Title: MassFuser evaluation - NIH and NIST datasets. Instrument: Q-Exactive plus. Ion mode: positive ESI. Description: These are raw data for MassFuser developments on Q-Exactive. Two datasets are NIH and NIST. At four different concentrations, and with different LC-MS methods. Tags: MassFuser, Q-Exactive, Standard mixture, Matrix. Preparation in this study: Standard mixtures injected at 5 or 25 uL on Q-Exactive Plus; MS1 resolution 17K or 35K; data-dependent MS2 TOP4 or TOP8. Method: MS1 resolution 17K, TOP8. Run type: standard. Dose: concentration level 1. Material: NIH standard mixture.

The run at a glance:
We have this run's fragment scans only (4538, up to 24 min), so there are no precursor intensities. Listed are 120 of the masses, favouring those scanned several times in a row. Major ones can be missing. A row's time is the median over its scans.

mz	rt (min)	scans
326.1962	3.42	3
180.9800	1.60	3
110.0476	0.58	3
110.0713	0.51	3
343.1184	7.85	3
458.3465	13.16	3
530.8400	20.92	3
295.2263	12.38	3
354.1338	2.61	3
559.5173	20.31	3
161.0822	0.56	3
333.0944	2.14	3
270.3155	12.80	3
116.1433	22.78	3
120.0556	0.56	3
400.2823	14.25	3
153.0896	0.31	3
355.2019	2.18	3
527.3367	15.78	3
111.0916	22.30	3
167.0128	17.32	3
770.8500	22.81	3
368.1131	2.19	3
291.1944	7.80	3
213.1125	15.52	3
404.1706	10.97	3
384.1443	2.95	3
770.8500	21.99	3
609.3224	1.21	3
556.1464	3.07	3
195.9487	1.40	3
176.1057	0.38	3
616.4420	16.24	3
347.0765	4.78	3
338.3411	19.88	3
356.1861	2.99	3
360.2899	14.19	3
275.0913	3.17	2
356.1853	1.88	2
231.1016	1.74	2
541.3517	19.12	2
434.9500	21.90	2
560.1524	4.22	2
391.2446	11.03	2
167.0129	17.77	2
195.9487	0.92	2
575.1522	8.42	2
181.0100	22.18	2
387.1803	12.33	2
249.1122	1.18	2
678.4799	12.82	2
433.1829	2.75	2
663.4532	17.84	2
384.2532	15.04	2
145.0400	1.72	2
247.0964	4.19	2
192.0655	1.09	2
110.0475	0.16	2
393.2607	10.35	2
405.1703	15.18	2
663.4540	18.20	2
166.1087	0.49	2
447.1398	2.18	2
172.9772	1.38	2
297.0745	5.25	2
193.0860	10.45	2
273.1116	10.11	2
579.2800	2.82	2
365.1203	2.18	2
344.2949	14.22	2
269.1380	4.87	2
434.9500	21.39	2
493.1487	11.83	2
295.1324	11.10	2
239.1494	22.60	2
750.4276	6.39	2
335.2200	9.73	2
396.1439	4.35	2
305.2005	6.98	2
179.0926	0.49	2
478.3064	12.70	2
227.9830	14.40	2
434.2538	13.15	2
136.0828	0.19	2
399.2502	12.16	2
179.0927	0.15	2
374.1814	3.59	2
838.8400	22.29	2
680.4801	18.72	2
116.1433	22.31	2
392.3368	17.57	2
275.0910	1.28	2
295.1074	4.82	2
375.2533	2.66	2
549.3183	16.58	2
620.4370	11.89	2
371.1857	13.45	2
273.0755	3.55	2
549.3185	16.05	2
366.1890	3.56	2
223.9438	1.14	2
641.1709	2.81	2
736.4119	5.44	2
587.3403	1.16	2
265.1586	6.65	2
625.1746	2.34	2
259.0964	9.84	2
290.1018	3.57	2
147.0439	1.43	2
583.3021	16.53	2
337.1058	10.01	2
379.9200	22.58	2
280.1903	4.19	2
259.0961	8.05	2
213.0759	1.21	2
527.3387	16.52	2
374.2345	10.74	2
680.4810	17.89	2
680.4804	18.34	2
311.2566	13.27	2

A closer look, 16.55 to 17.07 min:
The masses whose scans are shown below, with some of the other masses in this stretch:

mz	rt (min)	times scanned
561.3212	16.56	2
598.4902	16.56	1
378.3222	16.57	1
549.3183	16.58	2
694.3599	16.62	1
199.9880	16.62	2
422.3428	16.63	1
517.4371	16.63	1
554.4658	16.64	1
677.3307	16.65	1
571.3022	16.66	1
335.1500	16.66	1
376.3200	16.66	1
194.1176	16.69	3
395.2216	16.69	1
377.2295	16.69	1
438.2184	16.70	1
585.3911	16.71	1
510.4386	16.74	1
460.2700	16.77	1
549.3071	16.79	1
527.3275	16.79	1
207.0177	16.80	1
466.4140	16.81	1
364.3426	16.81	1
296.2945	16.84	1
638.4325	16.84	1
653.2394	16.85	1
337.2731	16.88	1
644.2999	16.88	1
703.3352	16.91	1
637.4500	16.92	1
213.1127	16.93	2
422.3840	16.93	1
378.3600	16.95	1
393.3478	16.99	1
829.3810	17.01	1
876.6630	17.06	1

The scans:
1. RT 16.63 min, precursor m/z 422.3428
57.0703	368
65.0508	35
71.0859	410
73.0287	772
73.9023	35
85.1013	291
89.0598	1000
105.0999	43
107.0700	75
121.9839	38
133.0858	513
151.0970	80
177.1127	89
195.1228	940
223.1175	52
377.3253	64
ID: Fragments with one fitting formula: 107.0700 C4H11O3+, 89.0598 C4H9O2+, 85.1013 C6H13+, 73.0287 C3H5O2+, 71.0859 C5H11+, 57.0703 C4H9+.

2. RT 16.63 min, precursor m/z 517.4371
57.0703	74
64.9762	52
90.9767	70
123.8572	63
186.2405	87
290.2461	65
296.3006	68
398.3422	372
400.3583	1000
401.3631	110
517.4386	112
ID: Formula candidates: C32H57N2O3+, score 0.50. The first would be C32H56N2O3 as [M+H]+. Assuming C32H57N2O3+: fragment formulas: 400.3583 C27H46NO+, 398.3422 C27H44NO+, 57.0703 C4H9+.

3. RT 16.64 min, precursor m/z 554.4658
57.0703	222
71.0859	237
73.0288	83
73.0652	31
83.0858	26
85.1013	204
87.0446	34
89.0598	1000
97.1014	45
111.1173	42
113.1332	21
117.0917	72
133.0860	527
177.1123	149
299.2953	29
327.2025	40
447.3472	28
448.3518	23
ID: Tentatively CCCCCCCCCCCCCCCOCCOCCOCCOCCOCCOCCOCCO or a related isomer (C29H60O8, [M+NH4]+). Confidence 0.64.
Fragment ions: 117.0917: C6H13O2+; 111.1173: C8H15+; 97.1014: C7H13+; 85.1013: C6H13+; 73.0288: C3H5O2+; 71.0859: C5H11+; 57.0703: C4H9+

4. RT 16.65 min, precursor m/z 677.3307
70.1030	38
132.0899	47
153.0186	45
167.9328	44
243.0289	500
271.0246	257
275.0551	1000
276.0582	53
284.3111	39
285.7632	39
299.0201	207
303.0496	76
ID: Formula candidates: C39H49O10+, score 0.44.

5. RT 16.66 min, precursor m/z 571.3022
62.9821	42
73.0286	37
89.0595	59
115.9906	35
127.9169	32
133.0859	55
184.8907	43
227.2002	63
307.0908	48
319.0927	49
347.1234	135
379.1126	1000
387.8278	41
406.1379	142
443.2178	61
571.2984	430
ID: Fragments with one fitting formula: 133.0859 C6H13O3+, 89.0595 C4H9O2+. Formula candidates: C31H43N2O8+, score 0.15.

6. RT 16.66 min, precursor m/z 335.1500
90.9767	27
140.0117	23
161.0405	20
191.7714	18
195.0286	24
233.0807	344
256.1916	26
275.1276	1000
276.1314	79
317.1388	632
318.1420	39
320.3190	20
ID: Ion C18H23O6+, likely [M+H]+ of C18H22O6; structure open. Confidence 0.70.
Fragment ions: 317.1388: C18H21O5+ (H2O lost); 275.1276: C16H19O4+ (C2H4O2 lost); 233.0807: C13H13O4+

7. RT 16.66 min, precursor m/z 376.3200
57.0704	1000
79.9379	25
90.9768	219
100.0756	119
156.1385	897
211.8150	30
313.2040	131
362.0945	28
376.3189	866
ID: Formula candidates: C24H42NO2+, score 0.57. The first would be C24H41NO2 as [M+H]+. Assuming C24H42NO2+: assigned ions: 156.1385 C9H18NO+, 100.0756 C5H10NO+, 57.0704 C4H9+.

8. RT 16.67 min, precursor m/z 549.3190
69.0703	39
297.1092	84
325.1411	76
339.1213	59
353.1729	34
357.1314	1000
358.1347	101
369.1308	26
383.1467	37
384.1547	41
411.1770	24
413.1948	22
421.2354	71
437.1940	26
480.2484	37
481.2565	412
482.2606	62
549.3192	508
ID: Tentatively C=C(C)C(CC=C(C)C)CC1(CC=C(C)C)C(=O)C2=C(OC(C)C(C)C2=O)C(C(CCC)CC(=O)O)=C1O or a related isomer (C32H46O6, [M+Na]+). Confidence 0.52.
Fragment ions: 549.3192: C32H46NaO6+ precursor; 481.2565: C27H38NaO6+ (C5H8 lost); 421.2354: C25H34NaO4+; 357.1314: C18H22NaO6+; 325.1411: C18H22NaO4+; 297.1092: C16H18NaO4+
Candidates for C32H46O6 [M+Na]+, with the chance of each: 0.12 C=C(C)C(CC=C(C)C)CC1(CC=C(C)C)C(=O)C2=C(OC(C)C(C)C2=O)C(C(CCC)CC(=O)O)=C1O; 0.12 C=C(C)CCC1(CC2CC(C(=C)C)C2(C)C)C(=O)C2=C(OC(C)C(C)C2=O)C(C(CCC)CC(=O)O)=C1O; 0.07 C=C(C)C1C(CC2(CC=C(C)C)C(=O)C(C(CCC)CC(=O)O)=C3OC(C)(C)CC(=O)C3=C2O)CC1(C)C; 0.06 C=C(C)CCC(CC1(CC=C(C)C)C(=O)C(C(CCC)CC(=O)O)=C(O)C2=C1OC(C)C(C)C2=O)C(=C)C; 0.63 other

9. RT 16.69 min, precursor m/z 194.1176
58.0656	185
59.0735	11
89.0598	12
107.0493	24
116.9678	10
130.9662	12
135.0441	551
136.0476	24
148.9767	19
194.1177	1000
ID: [M]+ of C11H16NO2; best candidate, uncertain: (4-carboxyphenyl)methyl-trimethylazanium, C[N+](C)(C)Cc1ccc(C(=O)O)cc1. Confidence 0.58.
Fragment ions: 194.1177: C11H16NO2+ precursor; 135.0441: C8H7O2+ (C3H9N lost); 107.0493: C7H7O+ (C4H9NO lost); 58.0656: C3H8N+
Candidates for C11H16NO2 [M]+, with the chance of each: 0.58 (4-carboxyphenyl)methyl-trimethylazanium, C[N+](C)(C)Cc1ccc(C(=O)O)cc1; 0.06 (3-carboxyphenyl)methyl-trimethylazanium, C[N+](C)(C)Cc1cccc(C(=O)O)c1; 0.36 other

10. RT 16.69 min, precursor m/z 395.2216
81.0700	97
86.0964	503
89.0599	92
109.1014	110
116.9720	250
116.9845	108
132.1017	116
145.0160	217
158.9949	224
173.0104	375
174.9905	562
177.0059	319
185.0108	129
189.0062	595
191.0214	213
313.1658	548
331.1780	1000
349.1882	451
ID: Fragments with one fitting formula: 109.1014 C8H13+, 89.0599 C4H9O2+, 86.0964 C5H12N+, 81.0700 C6H9+.

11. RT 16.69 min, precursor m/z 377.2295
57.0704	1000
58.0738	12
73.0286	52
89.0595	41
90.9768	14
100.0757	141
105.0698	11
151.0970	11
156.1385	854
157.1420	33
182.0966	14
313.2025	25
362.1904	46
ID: Fragments with one fitting formula: 156.1385 C9H18NO+, 100.0757 C5H10NO+, 73.0286 C3H5O2+, 57.0704 C4H9+. Formula candidates: C17H33N2O7+, score 0.13.

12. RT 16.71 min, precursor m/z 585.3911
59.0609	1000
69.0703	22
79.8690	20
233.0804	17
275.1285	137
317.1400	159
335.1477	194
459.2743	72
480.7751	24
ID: Fragments with one fitting formula: 59.0609 C2H7N2+. Formula candidates: C34H53N2O6+, score 0.19.

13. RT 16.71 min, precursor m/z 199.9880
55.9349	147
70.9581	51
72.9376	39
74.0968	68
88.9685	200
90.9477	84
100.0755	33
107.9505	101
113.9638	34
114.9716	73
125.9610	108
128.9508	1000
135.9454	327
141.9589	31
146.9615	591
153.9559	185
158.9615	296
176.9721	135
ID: Likely inorganic or metal-containing ion. Confidence 0.80.

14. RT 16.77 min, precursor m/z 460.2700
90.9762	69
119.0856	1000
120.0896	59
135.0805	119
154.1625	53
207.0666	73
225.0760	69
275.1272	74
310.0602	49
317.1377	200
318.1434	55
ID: Fragments with one fitting formula: 135.0805 C9H11O+, 119.0856 C9H11+.

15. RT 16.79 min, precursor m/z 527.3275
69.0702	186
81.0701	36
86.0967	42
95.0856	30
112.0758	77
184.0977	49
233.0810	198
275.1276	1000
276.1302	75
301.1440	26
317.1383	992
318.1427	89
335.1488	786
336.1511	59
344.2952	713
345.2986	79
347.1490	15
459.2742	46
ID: Fragments with one fitting formula: 112.0758 C6H10NO+, 69.0702 C5H9+.

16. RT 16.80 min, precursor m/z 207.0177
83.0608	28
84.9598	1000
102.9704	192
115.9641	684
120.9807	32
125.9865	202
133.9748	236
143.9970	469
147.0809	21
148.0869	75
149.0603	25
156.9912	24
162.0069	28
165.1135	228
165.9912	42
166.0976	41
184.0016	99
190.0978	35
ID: Likely inorganic or metal-containing ion. Confidence 0.80.

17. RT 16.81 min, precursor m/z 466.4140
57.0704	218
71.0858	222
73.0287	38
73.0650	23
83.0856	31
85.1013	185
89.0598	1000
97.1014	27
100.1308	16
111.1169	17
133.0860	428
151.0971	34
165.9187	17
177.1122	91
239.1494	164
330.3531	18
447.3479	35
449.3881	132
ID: Losses from the precursor: NH3 to 449.3881. Fragments with one fitting formula: 133.0860 C6H13O3+, 89.0598 C4H9O2+, 85.1013 C6H13+, 71.0858 C5H11+, 57.0704 C4H9+.

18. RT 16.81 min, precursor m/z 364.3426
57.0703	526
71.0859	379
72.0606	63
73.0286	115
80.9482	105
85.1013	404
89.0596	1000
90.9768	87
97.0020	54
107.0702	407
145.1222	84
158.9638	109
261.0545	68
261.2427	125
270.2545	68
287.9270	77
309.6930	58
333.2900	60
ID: Tentatively 2-[2-(2-tetradecoxyethoxy)ethoxy]ethanol, CCCCCCCCCCCCCCOCCOCCOCCO or a related isomer (C20H42O4, [M+NH4]+). Confidence 0.64. Likely class: Organooxygen compounds.
Fragment ions: 261.2427: C15H33O3+; 145.1222: C8H17O2+; 107.0702: C4H11O3+; 85.1013: C6H13+; 73.0286: C3H5O2+; 71.0859: C5H11+; 57.0703: C4H9+

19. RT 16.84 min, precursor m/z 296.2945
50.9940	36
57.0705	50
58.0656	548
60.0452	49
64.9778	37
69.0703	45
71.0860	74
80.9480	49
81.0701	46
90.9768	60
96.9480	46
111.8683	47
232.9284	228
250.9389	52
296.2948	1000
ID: Fragments with one fitting formula: 81.0701 C6H9+, 71.0860 C5H11+, 69.0703 C5H9+, 58.0656 C3H8N+, 57.0705 C4H9+.

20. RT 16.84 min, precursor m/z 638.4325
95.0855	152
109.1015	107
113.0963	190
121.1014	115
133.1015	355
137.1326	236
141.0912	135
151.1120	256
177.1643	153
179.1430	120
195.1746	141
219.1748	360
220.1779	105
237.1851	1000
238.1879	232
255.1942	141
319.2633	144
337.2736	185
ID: Fragments with one fitting formula: 151.1120 C10H15O+, 141.0912 C8H13O2+, 137.1326 C10H17+, 133.1015 C10H13+, 121.1014 C9H13+, 113.0963 C7H13O+, 109.1015 C8H13+, 95.0855 C7H11+.

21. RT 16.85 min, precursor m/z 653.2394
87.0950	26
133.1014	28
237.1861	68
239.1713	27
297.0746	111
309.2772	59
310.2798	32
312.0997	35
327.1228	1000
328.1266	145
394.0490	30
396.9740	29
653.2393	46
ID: Ion formula probably C38H37O10+. Confidence 0.67.
Fragment ions: 653.2393: C38H37O10+ precursor; 327.1228: C19H19O5+; 297.0746: C17H13O5+; 237.1861: C15H25O2+

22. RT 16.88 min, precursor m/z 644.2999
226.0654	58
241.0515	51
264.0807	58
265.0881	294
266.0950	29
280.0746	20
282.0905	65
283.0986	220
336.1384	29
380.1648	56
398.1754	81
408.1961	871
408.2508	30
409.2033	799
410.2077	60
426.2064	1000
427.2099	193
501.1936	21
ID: Formula candidates: C41H42NO6+, score 0.27.

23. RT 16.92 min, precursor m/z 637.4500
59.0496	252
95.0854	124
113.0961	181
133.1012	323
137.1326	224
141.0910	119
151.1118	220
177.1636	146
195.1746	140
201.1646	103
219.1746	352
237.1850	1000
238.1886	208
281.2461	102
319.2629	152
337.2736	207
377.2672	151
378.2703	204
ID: Fragments with one fitting formula: 151.1118 C10H15O+, 141.0910 C8H13O2+, 137.1326 C10H17+, 133.1012 C10H13+, 113.0961 C7H13O+, 95.0854 C7H11+, 59.0496 C3H7O+.

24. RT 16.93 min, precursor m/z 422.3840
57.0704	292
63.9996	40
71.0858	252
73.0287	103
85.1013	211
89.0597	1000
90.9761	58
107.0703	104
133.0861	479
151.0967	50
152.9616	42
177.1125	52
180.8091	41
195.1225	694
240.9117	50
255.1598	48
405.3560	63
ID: Likely 2-[2-[2-(2-pentadecoxyethoxy)ethoxy]ethoxy]ethanol, CCCCCCCCCCCCCCCOCCOCCOCCOCCO or a close isomer (C23H48O5, [M+NH4]+). Confidence 0.70. Likely class: Organooxygen compounds.
Fragment ions: 405.3560: C23H49O5+ (NH3 lost); 195.1225: C8H19O5+; 151.0967: C6H15O4+; 107.0703: C4H11O3+; 85.1013: C6H13+; 73.0287: C3H5O2+; 71.0858: C5H11+; 57.0704: C4H9+

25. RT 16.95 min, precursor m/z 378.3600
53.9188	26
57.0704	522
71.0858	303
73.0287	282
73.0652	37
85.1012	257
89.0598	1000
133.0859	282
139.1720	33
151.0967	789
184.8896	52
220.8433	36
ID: Likely 2-[2-(2-pentadecoxyethoxy)ethoxy]ethanol, CCCCCCCCCCCCCCCOCCOCCOCCO or a close isomer (C21H44O4, [M+NH4]+). Confidence 0.70. Likely class: Organooxygen compounds.
Fragment ions: 151.0967: C6H15O4+; 85.1012: C6H13+; 73.0287: C3H5O2+; 71.0858: C5H11+; 57.0704: C4H9+

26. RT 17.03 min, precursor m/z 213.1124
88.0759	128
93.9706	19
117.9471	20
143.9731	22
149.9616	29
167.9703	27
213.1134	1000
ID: Likely inorganic or metal-containing ion. This scan alone may not settle the call. Confidence 0.78.

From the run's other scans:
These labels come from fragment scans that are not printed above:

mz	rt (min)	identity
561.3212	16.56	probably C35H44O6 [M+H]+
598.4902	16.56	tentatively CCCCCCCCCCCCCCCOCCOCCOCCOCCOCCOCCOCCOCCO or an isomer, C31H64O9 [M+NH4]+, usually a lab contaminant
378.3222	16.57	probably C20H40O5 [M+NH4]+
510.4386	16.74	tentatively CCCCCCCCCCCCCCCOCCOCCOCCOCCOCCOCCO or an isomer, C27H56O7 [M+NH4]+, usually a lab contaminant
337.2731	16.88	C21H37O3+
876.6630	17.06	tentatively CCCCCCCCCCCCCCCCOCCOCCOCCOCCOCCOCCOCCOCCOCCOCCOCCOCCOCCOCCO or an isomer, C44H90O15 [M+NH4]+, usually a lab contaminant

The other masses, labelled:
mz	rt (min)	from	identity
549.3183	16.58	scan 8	tentatively C=C(C)C(CC=C(C)C)CC1(CC=C(C)C)C(=O)C2=C(OC(C)C(C)C2=O)C(C(CCC)CC(=O)O)=C1O or an isomer, C32H46O6 [M+Na]+
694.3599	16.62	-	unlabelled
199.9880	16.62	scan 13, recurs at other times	probably an inorganic or metal-containing ion (perhaps background, or a peak's tail)
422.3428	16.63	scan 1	unlabelled
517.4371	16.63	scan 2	unlabelled
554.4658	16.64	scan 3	tentatively CCCCCCCCCCCCCCCOCCOCCOCCOCCOCCOCCOCCO or an isomer, C29H60O8 [M+NH4]+, usually a lab contaminant
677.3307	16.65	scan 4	unlabelled
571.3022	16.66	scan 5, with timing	probably [M+2Na-H]+ of the molecule that gives 549.3183 (C32H46O6)
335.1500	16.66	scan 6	probably C18H22O6 [M+H]+
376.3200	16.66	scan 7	unlabelled
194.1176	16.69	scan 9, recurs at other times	tentatively (4-carboxyphenyl)methyl-trimethylazanium, C11H16NO2 [M]+, usually a lab contaminant (perhaps background, or a peak's tail)
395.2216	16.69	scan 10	unlabelled
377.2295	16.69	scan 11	unlabelled
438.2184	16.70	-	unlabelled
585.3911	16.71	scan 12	unlabelled
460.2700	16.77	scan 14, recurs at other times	unlabelled (perhaps background, or a peak's tail)
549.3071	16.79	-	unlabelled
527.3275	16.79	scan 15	unlabelled
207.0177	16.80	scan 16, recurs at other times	probably an inorganic or metal-containing ion (perhaps background, or a peak's tail)
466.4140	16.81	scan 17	unlabelled
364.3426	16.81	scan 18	tentatively 2-[2-(2-tetradecoxyethoxy)ethoxy]ethanol or an isomer, C20H42O4 [M+NH4]+, usually a lab contaminant
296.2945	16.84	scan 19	unlabelled
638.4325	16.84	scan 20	unlabelled
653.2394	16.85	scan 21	tentatively C38H37O10+
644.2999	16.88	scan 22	unlabelled
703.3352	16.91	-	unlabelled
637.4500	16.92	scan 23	unlabelled
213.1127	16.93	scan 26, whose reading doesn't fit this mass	unlabelled
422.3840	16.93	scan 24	likely 2-[2-[2-(2-pentadecoxyethoxy)ethoxy]ethoxy]ethanol or an isomer, C23H48O5 [M+NH4]+, usually a lab contaminant
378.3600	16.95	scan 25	likely 2-[2-(2-pentadecoxyethoxy)ethoxy]ethanol or an isomer, C21H44O4 [M+NH4]+, usually a lab contaminant
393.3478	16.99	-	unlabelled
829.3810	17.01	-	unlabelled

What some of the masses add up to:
- At 16.58 min, 2 masses probably come from one molecule, tentatively C=C(C)C(CC=C(C)C)CC1(CC=C(C)C)C(=O)C2=C(OC(C)C(C)C2=O)C(C(CCC)CC(=O)O)=C1O or an isomer (C32H46O6): 549.3183 [M+Na]+ and 571.3022 [M+2Na-H]+.